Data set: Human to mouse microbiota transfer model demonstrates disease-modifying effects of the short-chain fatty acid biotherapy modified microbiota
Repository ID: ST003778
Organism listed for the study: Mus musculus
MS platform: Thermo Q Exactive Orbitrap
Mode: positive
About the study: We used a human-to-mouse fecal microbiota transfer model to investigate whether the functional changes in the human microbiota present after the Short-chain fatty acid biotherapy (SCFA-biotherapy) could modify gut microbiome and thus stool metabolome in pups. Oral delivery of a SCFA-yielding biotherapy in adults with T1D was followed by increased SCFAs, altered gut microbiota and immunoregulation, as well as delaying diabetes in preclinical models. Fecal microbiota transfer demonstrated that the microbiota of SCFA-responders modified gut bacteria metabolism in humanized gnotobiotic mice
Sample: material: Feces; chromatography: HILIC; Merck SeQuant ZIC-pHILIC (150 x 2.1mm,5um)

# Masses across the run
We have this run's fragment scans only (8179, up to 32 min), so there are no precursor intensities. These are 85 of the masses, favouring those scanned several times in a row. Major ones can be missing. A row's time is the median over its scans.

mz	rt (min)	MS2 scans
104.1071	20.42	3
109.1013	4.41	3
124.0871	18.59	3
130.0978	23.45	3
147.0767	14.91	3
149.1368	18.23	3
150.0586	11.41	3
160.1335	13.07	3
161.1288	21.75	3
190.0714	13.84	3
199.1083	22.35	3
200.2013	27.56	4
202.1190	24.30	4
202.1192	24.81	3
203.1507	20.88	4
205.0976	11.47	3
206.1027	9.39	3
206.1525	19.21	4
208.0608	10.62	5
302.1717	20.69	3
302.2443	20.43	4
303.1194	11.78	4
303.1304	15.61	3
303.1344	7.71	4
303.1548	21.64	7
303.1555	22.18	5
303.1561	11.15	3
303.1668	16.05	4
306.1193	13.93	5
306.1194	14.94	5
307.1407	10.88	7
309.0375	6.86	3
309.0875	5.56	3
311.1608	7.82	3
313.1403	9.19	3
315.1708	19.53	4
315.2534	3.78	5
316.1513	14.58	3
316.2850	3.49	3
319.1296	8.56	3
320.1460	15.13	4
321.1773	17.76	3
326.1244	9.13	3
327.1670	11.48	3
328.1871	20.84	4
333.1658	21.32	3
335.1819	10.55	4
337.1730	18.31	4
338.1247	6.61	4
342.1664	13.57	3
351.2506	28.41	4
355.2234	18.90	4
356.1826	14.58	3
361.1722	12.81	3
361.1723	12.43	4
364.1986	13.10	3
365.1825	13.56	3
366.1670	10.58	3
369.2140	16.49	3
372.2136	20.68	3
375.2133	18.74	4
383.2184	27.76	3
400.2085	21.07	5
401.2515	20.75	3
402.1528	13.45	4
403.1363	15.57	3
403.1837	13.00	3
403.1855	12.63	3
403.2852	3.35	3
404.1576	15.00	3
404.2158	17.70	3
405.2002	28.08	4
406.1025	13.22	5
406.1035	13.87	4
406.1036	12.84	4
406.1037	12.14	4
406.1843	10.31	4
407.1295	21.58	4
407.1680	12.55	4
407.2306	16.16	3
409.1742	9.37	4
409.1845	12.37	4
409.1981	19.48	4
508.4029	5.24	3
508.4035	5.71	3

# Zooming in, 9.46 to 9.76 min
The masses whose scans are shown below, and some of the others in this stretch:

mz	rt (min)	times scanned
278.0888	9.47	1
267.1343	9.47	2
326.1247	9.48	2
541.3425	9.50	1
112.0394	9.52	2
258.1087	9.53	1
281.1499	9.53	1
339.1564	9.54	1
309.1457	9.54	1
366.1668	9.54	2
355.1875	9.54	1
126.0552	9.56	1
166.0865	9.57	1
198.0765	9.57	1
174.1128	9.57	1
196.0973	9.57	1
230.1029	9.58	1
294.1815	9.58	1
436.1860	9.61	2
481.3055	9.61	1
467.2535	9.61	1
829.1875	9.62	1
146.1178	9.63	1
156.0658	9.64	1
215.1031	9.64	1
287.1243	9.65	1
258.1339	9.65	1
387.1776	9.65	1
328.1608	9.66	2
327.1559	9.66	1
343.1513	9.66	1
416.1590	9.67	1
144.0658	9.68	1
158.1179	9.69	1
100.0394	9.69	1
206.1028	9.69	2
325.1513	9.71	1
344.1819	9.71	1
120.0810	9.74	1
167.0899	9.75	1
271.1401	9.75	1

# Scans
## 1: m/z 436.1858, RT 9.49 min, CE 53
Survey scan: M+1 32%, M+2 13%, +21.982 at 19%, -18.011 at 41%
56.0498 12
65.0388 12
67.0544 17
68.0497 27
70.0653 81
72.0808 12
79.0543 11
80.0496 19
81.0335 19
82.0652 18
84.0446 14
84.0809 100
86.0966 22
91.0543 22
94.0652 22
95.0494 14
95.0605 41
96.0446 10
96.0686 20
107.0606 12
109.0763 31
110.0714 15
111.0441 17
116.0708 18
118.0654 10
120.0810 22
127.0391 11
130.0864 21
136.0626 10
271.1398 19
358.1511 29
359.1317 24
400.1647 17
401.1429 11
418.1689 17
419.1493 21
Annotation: Tentative formulas, best first: C17H31N3O8P+ 0.10. Losses from the precursor: 2 H2O to 400.1647. By mass alone: 130.0864 C6H12NO2+, 127.0391 C6H7O3+, 120.0810 C8H10N+, 118.0654 C8H8N+, 116.0708 C5H10NO2+, 111.0441 C6H7O2+, 110.0714 C5H8N3+, 109.0763 C6H9N2+, 107.0606 C6H7N2+, 96.0446 C5H6NO+, 95.0605 C5H7N2+, 95.0494 C6H7O+, 94.0652 C6H8N+, 91.0543 C7H7+, 86.0966 C5H12N+, 84.0809 C5H10N+, 84.0446 C4H6NO+, 82.0652 C5H8N+, 81.0335 C5H5O+, 80.0496 C5H6N+, 79.0543 C6H7+, 72.0808 C4H10N+, 70.0653 C4H8N+, 68.0497 C4H6N+, 67.0544 C5H7+, 65.0388 C5H5+, 56.0498 C3H6N+. Often a marker: 120.0810 (phenylalanine immonium), 110.0714 (histidine immonium), 91.0543 (benzyl or tropylium); isomers are possible.

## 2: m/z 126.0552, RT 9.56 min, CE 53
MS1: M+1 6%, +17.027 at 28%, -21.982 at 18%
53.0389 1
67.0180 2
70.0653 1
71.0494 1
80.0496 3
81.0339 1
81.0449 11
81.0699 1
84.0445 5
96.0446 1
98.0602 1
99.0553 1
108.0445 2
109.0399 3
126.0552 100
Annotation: C6H8NO2+; most likely C6H7NO2 as [M+H]+. No structure assigned. Confidence 0.98. Class: Pyridines and derivatives.
Peaks:
- 53.0389 C4H5+ loss of C2H3NO2
- 67.0180 C4H3O+ loss of C2H5NO
- 70.0653 C4H8N+ loss of C2O2
- 71.0494 C4H7O+ loss of C2HNO
- 80.0496 C5H6N+ loss of CH2O2
- 81.0339 C5H5O+ loss of CH3NO
- 84.0445 C4H6NO+ loss of C2H2O
- 96.0446 C5H6NO+ loss of CH2O
- 98.0602 C5H8NO+ loss of CO
- 108.0445 C6H6NO+ loss of H2O
- 126.0552 C6H8NO2+ precursor

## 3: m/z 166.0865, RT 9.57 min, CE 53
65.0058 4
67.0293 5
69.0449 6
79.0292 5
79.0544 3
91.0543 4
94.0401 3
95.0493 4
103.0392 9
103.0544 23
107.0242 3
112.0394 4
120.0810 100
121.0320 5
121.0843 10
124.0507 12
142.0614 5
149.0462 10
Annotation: Likely Phenylalanine, NC(Cc1ccccc1)C(=O)O (C9H11NO2, [M+H]+). A better scan would help confirm this. Confidence 0.86. The spectrum may be mixed.
Peaks:
- 91.0543 C7H7+ benzyl/tropylium
- 95.0493 C6H7O+ loss of C3H5NO
- 103.0544 C8H7+ loss of CH5NO2
- 120.0810 C8H10N+ phenylalanine immonium
Possible structures for C9H11NO2 [M+H]+ (probability):
- Phenylalanine, NC(Cc1ccccc1)C(=O)O 86%
- something else 14%

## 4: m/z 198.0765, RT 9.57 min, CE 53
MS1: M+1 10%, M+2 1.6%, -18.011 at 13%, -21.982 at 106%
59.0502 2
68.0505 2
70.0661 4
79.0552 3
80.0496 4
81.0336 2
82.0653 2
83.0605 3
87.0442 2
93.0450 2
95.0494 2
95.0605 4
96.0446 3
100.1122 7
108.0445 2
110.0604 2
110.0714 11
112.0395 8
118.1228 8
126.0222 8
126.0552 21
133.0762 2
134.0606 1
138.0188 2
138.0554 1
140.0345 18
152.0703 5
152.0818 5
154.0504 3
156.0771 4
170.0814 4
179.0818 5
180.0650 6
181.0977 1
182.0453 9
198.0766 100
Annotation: Ion formula C9H12NO4+; adduct and structure open. Confidence 0.94.
Peaks:
- 68.0505 C4H6N+
- 70.0661 C4H8N+
- 79.0552 C6H7+
- 80.0496 C5H6N+
- 81.0336 C5H5O+
- 82.0653 C5H8N+
- 87.0442 C4H7O2+
- 95.0494 C6H7O+
- 96.0446 C5H6NO+
- 108.0445 C6H6NO+ loss of C3H6O3
- 110.0604 C6H8NO+ loss of C3H4O3
- 112.0395 C5H6NO2+ loss of C4H6O2
- 126.0552 C6H8NO2+ loss of C3H4O2
- 134.0606 C8H8NO+ loss of CH2O2 + H2O
- 138.0188 C6H4NO3+ loss of C3H8O
- 138.0554 C7H8NO2+ loss of C2H4O2
- 140.0345 C6H6NO3+ loss of C3H6O
- 152.0703 C8H10NO2+ loss of CH2O2
- 154.0504 C7H8NO3+ loss of C2H4O
- 170.0814 C8H12NO3+ loss of CO
- 180.0650 C9H10NO3+ loss of H2O
- 182.0453 C8H8NO4+ loss of CH4
- 198.0766 C9H12NO4+ precursor

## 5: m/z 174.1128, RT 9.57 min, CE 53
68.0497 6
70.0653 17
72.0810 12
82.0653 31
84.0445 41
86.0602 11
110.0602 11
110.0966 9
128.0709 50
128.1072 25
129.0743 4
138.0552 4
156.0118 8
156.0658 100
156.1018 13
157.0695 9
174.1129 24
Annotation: C8H16NO3+; most likely C8H15NO3 as [M+H]+. No structure assigned. Confidence 0.92. The spectrum may be mixed.
Peaks:
- 68.0497 C4H6N+
- 70.0653 C4H8N+
- 72.0810 C4H10N+
- 82.0653 C5H8N+ loss of C3H8O3
- 84.0445 C4H6NO+ loss of C4H10O2
- 86.0602 C4H8NO+ loss of C4H8O2
- 110.0602 C6H8NO+
- 110.0966 C7H12N+ loss of CH2O2 + H2O
- 128.0709 C6H10NO2+ loss of C2H6O
- 128.1072 C7H14NO+ loss of CH2O2
- 156.1018 C8H14NO2+ loss of H2O
- 174.1129 C8H16NO3+ precursor

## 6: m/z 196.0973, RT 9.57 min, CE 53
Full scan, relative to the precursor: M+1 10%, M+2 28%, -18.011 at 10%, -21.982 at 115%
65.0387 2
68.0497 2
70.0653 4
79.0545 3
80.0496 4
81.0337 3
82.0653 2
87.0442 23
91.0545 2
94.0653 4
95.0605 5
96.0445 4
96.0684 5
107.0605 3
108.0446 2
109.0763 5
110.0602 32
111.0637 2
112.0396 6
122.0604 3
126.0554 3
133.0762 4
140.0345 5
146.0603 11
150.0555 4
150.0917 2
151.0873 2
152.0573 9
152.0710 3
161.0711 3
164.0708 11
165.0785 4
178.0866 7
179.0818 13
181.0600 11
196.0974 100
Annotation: Ion formula C10H14NO3+; adduct and structure open. Confidence 0.97.
Peaks:
- 65.0387 C5H5+
- 68.0497 C4H6N+
- 70.0653 C4H8N+
- 79.0545 C6H7+
- 80.0496 C5H6N+
- 81.0337 C5H5O+
- 82.0653 C5H8N+
- 87.0442 C4H7O2+
- 91.0545 C7H7+
- 94.0653 C6H8N+
- 96.0445 C5H6NO+
- 108.0446 C6H6NO+ loss of C4H8O2
- 110.0602 C6H8NO+ loss of C4H6O2
- 112.0396 C5H6NO2+ loss of C5H8O
- 122.0604 C7H8NO+ loss of C3H6O2
- 126.0554 C6H8NO2+ loss of C4H6O
- 140.0345 C6H6NO3+ loss of C4H8
- 146.0603 C9H8NO+
- 150.0555 C8H8NO2+ loss of C2H6O
- 150.0917 C9H12NO+ loss of CH2O2
- 152.0710 C8H10NO2+ loss of C2H4O
- 164.0708 C9H10NO2+ loss of CH4O
- 165.0785 C9H11NO2+•
- 178.0866 C10H12NO2+ loss of H2O
- 196.0974 C10H14NO3+ precursor
Possible structures for C10H13NO3 [M+H]+ (probability):
- N-(4-hydroxyphenyl)-3-methoxypropanamide, COCCC(=O)Nc1ccc(O)cc1 10%
- something else 90%

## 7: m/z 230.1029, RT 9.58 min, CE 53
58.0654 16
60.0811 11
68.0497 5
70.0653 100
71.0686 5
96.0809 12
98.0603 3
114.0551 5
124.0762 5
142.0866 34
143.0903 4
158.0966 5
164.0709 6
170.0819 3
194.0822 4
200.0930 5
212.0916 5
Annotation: Best ion formula, uncertain: C10H16NO5+. Confidence 0.83. Class: Carboxylic acids and derivatives. The spectrum may be mixed.
Peaks:
- 58.0654 C3H8N+
- 60.0811 C3H10N+
- 68.0497 C4H6N+
- 70.0653 C4H8N+
- 96.0809 C6H10N+
- 114.0551 C5H8NO2+
- 124.0762 C7H10NO+
- 142.0866 C7H12NO2+ loss of C3H4O3
- 164.0709 C9H10NO2+
- 200.0930 C9H14NO4+ loss of CH2O
- 212.0916 C10H14NO4+ loss of H2O

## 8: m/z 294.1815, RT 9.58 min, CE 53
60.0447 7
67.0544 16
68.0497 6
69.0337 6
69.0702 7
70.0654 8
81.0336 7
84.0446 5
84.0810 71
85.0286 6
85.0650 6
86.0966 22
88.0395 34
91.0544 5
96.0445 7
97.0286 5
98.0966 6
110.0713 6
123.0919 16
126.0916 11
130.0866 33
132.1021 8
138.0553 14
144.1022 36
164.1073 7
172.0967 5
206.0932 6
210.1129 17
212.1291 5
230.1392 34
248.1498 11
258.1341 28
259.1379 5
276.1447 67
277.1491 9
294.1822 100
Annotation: C15H24N3O3+; most likely C15H23N3O3 as [M+H]+. No structure assigned. Confidence 0.81. The spectrum may be mixed.
Peaks:
- 60.0447 C2H6NO+
- 67.0544 C5H7+
- 68.0497 C4H6N+
- 69.0337 C4H5O+
- 69.0702 C5H9+
- 70.0654 C4H8N+
- 81.0336 C5H5O+
- 84.0446 C4H6NO+
- 84.0810 C5H10N+
- 85.0286 C4H5O2+
- 85.0650 C5H9O+
- 86.0966 C5H12N+
- 88.0395 C3H6NO2+
- 91.0544 C7H7+
- 96.0445 C5H6NO+
- 97.0286 C5H5O2+
- 98.0966 C6H12N+
- 110.0713 C5H8N3+
- 123.0919 C7H11N2+
- 126.0916 C7H12NO+
- 130.0866 C6H12NO2+
- 132.1021 C6H14NO2+
- 138.0553 C7H8NO2+
- 144.1022 C7H14NO2+
- 164.1073 C10H14NO+
- 172.0967 C8H14NO3+
- 206.0932 C10H12N3O2+ loss of C5H12O
- 210.1129 C11H16NO3+ loss of C4H8N2
- 212.1291 C11H18NO3+ loss of C4H6N2
- 294.1822 C15H24N3O3+ precursor
Possible structures for C15H23N3O3 [M+H]+ (probability):
- Lysylphenylalanine, NCCCCC(N)C(=O)NC(Cc1ccccc1)C(=O)O 47%
- phenylalanyllysine, NCCCCC(NC(=O)C(N)Cc1ccccc1)C(=O)O 6%
- something else 47%

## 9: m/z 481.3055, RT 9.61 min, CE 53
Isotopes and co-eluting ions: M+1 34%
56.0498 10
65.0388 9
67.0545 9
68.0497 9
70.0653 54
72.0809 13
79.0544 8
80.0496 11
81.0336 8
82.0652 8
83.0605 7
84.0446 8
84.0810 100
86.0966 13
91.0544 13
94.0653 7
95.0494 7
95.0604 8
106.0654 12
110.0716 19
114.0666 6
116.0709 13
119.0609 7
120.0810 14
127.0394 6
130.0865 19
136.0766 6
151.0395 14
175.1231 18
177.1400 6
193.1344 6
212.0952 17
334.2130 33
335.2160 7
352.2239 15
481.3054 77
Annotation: By mass alone: 130.0865 C6H12NO2+, 127.0394 C6H7O3+, 120.0810 C8H10N+, 119.0609 C7H7N2+, 116.0709 C5H10NO2+, 114.0666 C4H8N3O+, 110.0716 C5H8N3+, 106.0654 C7H8N+, 95.0604 C5H7N2+, 95.0494 C6H7O+, 94.0653 C6H8N+, 91.0544 C7H7+, 86.0966 C5H12N+, 84.0810 C5H10N+, 84.0446 C4H6NO+, 83.0605 C4H7N2+, 82.0652 C5H8N+, 81.0336 C5H5O+, 80.0496 C5H6N+, 79.0544 C6H7+, 72.0809 C4H10N+, 70.0653 C4H8N+, 68.0497 C4H6N+, 67.0545 C5H7+, 65.0388 C5H5+, 56.0498 C3H6N+. Often a marker: 110.0716 (histidine immonium), 84.0810 (lysine or pipecolate immonium), 70.0653 (proline immonium); isomers are possible.

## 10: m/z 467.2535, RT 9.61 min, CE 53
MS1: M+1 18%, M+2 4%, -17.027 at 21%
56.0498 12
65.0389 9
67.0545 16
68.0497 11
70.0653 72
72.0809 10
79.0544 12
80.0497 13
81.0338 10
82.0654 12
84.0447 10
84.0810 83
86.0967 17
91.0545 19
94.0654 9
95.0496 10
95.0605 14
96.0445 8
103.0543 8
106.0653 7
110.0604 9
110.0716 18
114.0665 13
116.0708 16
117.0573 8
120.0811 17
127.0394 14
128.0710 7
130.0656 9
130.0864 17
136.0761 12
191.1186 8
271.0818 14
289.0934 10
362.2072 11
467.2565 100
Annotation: By mass alone: 136.0761 C8H10NO+, 130.0864 C6H12NO2+, 130.0656 C9H8N+, 128.0710 C6H10NO2+, 127.0394 C6H7O3+, 120.0811 C8H10N+, 116.0708 C5H10NO2+, 114.0665 C4H8N3O+, 110.0716 C5H8N3+, 110.0604 C6H8NO+, 106.0653 C7H8N+, 103.0543 C8H7+, 96.0445 C5H6NO+, 95.0605 C5H7N2+, 95.0496 C6H7O+, 94.0654 C6H8N+, 91.0545 C7H7+, 86.0967 C5H12N+, 84.0810 C5H10N+, 84.0447 C4H6NO+, 82.0654 C5H8N+, 81.0338 C5H5O+, 80.0497 C5H6N+, 79.0544 C6H7+, 72.0809 C4H10N+, 70.0653 C4H8N+, 68.0497 C4H6N+, 67.0545 C5H7+, 65.0389 C5H5+, 56.0498 C3H6N+. Often a marker: 120.0811 (phenylalanine immonium), 110.0716 (histidine immonium), 91.0545 (benzyl or tropylium); isomers are possible.

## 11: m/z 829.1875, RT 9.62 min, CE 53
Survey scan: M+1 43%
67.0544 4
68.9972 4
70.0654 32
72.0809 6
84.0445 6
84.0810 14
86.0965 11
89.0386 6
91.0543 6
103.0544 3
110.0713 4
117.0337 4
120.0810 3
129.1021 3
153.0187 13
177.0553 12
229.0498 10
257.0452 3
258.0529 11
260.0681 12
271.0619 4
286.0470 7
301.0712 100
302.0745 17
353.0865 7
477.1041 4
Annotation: By mass alone: 91.0543 C7H7+, 89.0386 C7H5+, 86.0965 C5H12N+, 84.0810 C5H10N+, 84.0445 C4H6NO+, 72.0809 C4H10N+, 70.0654 C4H8N+. Often a marker: 70.0654 (proline immonium); isomers are possible.

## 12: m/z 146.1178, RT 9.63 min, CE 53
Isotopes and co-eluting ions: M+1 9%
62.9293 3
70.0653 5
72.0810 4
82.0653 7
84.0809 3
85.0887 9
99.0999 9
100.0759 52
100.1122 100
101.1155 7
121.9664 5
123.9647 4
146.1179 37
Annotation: Ion formula C7H16NO2+; adduct and structure open. Confidence 1.00. Class: Carboxylic acids and derivatives.
Peaks:
- 70.0653 C4H8N+ loss of C3H8O2
- 82.0653 C5H8N+
- 100.0759 C5H10NO+ loss of C2H6O
- 100.1122 C6H14N+ loss of CH2O2
- 146.1179 C7H16NO2+ precursor

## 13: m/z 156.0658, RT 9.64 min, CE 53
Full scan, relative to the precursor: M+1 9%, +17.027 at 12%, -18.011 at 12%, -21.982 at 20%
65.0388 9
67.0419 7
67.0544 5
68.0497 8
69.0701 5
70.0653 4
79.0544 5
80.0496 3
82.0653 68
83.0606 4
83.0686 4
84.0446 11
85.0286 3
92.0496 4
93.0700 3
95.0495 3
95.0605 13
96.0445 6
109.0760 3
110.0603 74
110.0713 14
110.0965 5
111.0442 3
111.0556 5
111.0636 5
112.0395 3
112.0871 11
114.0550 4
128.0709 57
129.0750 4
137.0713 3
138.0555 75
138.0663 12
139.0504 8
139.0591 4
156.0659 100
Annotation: Ion formula C7H10NO3+; adduct and structure open. Confidence 0.97.
Peaks:
- 65.0388 C5H5+ loss of C2H5NO3
- 67.0544 C5H7+ loss of C2H3NO3
- 68.0497 C4H6N+ loss of C3H4O3
- 69.0701 C5H9+ loss of C2HNO3
- 70.0653 C4H8N+ loss of C3H2O3
- 79.0544 C6H7+ loss of CH3NO3
- 80.0496 C5H6N+ loss of C2H4O3
- 82.0653 C5H8N+ loss of C2H2O3
- 84.0446 C4H6NO+ loss of C3H4O2
- 85.0286 C4H5O2+ loss of C3H5NO
- 92.0496 C6H6N+ loss of CH2O2 + H2O
- 96.0445 C5H6NO+ loss of C2H4O2
- 110.0603 C6H8NO+ loss of CH2O2
- 111.0442 C6H7O2+ loss of CH3NO
- 114.0550 C5H8NO2+ loss of C2H2O
- 128.0709 C6H10NO2+ loss of CO
- 138.0555 C7H8NO2+ loss of H2O
- 156.0659 C7H10NO3+ precursor

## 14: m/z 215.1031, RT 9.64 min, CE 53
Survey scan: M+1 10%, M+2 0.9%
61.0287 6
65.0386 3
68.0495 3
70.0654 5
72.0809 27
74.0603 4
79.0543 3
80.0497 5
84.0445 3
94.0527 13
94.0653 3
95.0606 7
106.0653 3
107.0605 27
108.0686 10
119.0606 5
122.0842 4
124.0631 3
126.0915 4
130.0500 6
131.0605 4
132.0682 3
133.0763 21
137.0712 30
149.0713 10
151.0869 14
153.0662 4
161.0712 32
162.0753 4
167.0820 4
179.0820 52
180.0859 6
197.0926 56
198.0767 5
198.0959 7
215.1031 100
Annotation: C9H15N2O4+; most likely C9H14N2O4 as [M+H]+. No structure assigned. Confidence 0.95.
Peaks:
- 61.0287 C2H5O2+
- 65.0386 C5H5+
- 68.0495 C4H6N+
- 70.0654 C4H8N+
- 72.0809 C4H10N+
- 74.0603 C3H8NO+
- 79.0543 C6H7+
- 80.0497 C5H6N+
- 84.0445 C4H6NO+
- 94.0527 C5H6N2+•
- 94.0653 C6H8N+
- 95.0606 C5H7N2+
- 106.0653 C7H8N+
- 107.0605 C6H7N2+
- 108.0686 C6H8N2+•
- 119.0606 C7H7N2+
- 126.0915 C7H12NO+ loss of C2H3NO3
- 130.0500 C5H8NO3+ loss of C4H7NO
- 131.0605 C8H7N2+
- 133.0763 C8H9N2+
- 137.0712 C7H9N2O+ loss of C2H6O3
- 149.0713 C8H9N2O+
- 151.0869 C8H11N2O+ loss of CH2O2 + H2O
- 153.0662 C7H9N2O2+ loss of C2H6O2
- 161.0712 C9H9N2O+ loss of 3 H2O
- 167.0820 C8H11N2O2+ loss of CH4O2
- 179.0820 C9H11N2O2+ loss of 2 H2O
- 197.0926 C9H13N2O3+ loss of H2O
- 198.0767 C9H12NO4+ loss of NH3
- 215.1031 C9H15N2O4+ precursor

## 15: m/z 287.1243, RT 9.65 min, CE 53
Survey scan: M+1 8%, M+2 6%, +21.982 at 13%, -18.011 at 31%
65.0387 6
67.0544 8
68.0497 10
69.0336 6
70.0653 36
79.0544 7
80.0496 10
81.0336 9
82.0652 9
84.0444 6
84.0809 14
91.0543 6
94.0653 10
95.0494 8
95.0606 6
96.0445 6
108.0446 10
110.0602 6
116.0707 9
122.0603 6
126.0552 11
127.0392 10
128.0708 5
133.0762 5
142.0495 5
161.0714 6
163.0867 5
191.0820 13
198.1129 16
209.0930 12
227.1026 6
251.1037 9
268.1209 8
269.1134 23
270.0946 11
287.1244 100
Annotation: Best ion formula, uncertain: C12H19N2O6+. Confidence 0.78.
Peaks:
- 65.0387 C5H5+
- 67.0544 C5H7+
- 68.0497 C4H6N+
- 69.0336 C4H5O+
- 70.0653 C4H8N+
- 79.0544 C6H7+
- 80.0496 C5H6N+
- 81.0336 C5H5O+
- 82.0652 C5H8N+
- 84.0444 C4H6NO+
- 84.0809 C5H10N+
- 91.0543 C7H7+
- 94.0653 C6H8N+
- 95.0494 C6H7O+
- 95.0606 C5H7N2+
- 96.0445 C5H6NO+
- 108.0446 C6H6NO+
- 110.0602 C6H8NO+
- 116.0707 C5H10NO2+
- 122.0603 C7H8NO+
- 126.0552 C6H8NO2+
- 127.0392 C6H7O3+
- 128.0708 C6H10NO2+
- 133.0762 C8H9N2+
- 142.0495 C6H8NO3+
- 161.0714 C9H9N2O+
- 163.0867 C9H11N2O+
- 191.0820 C10H11N2O2+
- 198.1129 C10H16NO3+ loss of C2H3NO3
- 209.0930 C10H13N2O3+ loss of C2H6O3
- 227.1026 C10H15N2O4+ loss of C2H4O2
- 251.1037 C12H15N2O4+ loss of 2 H2O
- 269.1134 C12H17N2O5+ loss of H2O
- 287.1244 C12H19N2O6+ precursor

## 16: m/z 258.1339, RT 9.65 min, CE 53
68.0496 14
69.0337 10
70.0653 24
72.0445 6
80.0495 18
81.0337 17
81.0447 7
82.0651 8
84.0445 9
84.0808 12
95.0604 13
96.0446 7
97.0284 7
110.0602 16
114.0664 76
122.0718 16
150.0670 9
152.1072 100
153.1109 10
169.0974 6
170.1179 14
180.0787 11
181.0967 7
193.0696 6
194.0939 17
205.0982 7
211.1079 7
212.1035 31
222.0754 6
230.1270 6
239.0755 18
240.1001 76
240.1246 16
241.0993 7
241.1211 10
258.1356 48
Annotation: Best ion formula, uncertain: C12H20NO5+. Confidence 0.60. The spectrum may be mixed.
Peaks:
- 68.0496 C4H6N+
- 69.0337 C4H5O+
- 70.0653 C4H8N+
- 72.0445 C3H6NO+
- 80.0495 C5H6N+
- 81.0337 C5H5O+
- 82.0651 C5H8N+
- 84.0445 C4H6NO+
- 84.0808 C5H10N+
- 96.0446 C5H6NO+
- 97.0284 C5H5O2+
- 110.0602 C6H8NO+
- 152.1072 C9H14NO+
- 170.1179 C9H16NO2+ loss of C3H4O3
- 180.0787 C10H12O3+•
- 194.0939 C11H14O3+•
- 240.1001 C12H16O5+•
- 258.1356 C12H20NO5+ precursor

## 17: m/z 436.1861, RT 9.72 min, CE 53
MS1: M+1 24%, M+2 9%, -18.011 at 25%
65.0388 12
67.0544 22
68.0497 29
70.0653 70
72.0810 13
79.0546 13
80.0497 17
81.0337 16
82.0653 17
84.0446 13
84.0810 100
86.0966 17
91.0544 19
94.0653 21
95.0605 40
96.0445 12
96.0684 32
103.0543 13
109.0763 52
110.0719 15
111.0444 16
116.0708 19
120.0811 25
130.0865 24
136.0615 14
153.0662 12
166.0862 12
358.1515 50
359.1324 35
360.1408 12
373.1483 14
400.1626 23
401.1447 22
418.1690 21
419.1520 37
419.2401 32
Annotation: By mass alone: 153.0662 C7H9N2O2+, 136.0615 C5H6N5+, 130.0865 C6H12NO2+, 120.0811 C8H10N+, 116.0708 C5H10NO2+, 111.0444 C6H7O2+, 110.0719 C5H8N3+, 109.0763 C6H9N2+, 103.0543 C8H7+, 96.0445 C5H6NO+, 95.0605 C5H7N2+, 94.0653 C6H8N+, 91.0544 C7H7+, 86.0966 C5H12N+, 84.0810 C5H10N+, 84.0446 C4H6NO+, 82.0653 C5H8N+, 81.0337 C5H5O+, 80.0497 C5H6N+, 79.0546 C6H7+, 72.0810 C4H10N+, 70.0653 C4H8N+, 68.0497 C4H6N+, 67.0544 C5H7+, 65.0388 C5H5+. Often a marker: 120.0811 (phenylalanine immonium), 110.0719 (histidine immonium), 91.0544 (benzyl or tropylium); isomers are possible.

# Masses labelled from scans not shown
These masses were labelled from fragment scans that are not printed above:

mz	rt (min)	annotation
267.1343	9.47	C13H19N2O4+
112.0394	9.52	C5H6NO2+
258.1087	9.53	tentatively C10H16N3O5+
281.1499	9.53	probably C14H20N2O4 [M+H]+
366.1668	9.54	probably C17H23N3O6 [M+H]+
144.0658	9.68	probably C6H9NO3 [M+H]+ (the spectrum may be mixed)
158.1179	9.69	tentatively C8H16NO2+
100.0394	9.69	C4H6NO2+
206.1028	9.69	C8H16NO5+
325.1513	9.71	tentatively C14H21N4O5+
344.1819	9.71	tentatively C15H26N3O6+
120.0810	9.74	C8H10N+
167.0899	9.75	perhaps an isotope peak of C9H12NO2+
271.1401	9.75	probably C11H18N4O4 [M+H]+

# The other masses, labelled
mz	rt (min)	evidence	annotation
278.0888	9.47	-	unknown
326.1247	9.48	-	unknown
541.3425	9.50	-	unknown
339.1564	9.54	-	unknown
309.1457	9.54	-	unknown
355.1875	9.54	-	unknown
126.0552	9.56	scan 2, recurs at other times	probably C6H7NO2 [M+H]+ (perhaps background, or a peak's tail)
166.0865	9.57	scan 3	likely Phenylalanine, C9H11NO2 [M+H]+ (the spectrum may be mixed)
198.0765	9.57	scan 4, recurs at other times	C9H12NO4+ (perhaps background, or a peak's tail)
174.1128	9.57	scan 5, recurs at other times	probably C8H15NO3 [M+H]+ (the spectrum may be mixed) (perhaps background, or a peak's tail)
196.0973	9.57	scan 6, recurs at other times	C10H14NO3+ (perhaps background, or a peak's tail)
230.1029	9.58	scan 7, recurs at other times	tentatively C10H16NO5+ (the spectrum may be mixed) (perhaps background, or a peak's tail)
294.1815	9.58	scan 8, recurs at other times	probably C15H23N3O3 [M+H]+ (the spectrum may be mixed) (perhaps background, or a peak's tail)
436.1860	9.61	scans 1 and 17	unknown
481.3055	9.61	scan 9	unknown
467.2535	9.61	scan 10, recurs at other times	unknown (perhaps background, or a peak's tail)
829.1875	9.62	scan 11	unknown
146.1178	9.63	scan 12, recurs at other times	C7H16NO2+ (perhaps background, or a peak's tail)
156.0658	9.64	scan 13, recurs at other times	C7H10NO3+ (perhaps background, or a peak's tail)
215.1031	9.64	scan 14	probably C9H14N2O4 [M+H]+
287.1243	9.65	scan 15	tentatively C12H19N2O6+
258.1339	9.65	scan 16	tentatively C12H20NO5+ (the spectrum may be mixed)
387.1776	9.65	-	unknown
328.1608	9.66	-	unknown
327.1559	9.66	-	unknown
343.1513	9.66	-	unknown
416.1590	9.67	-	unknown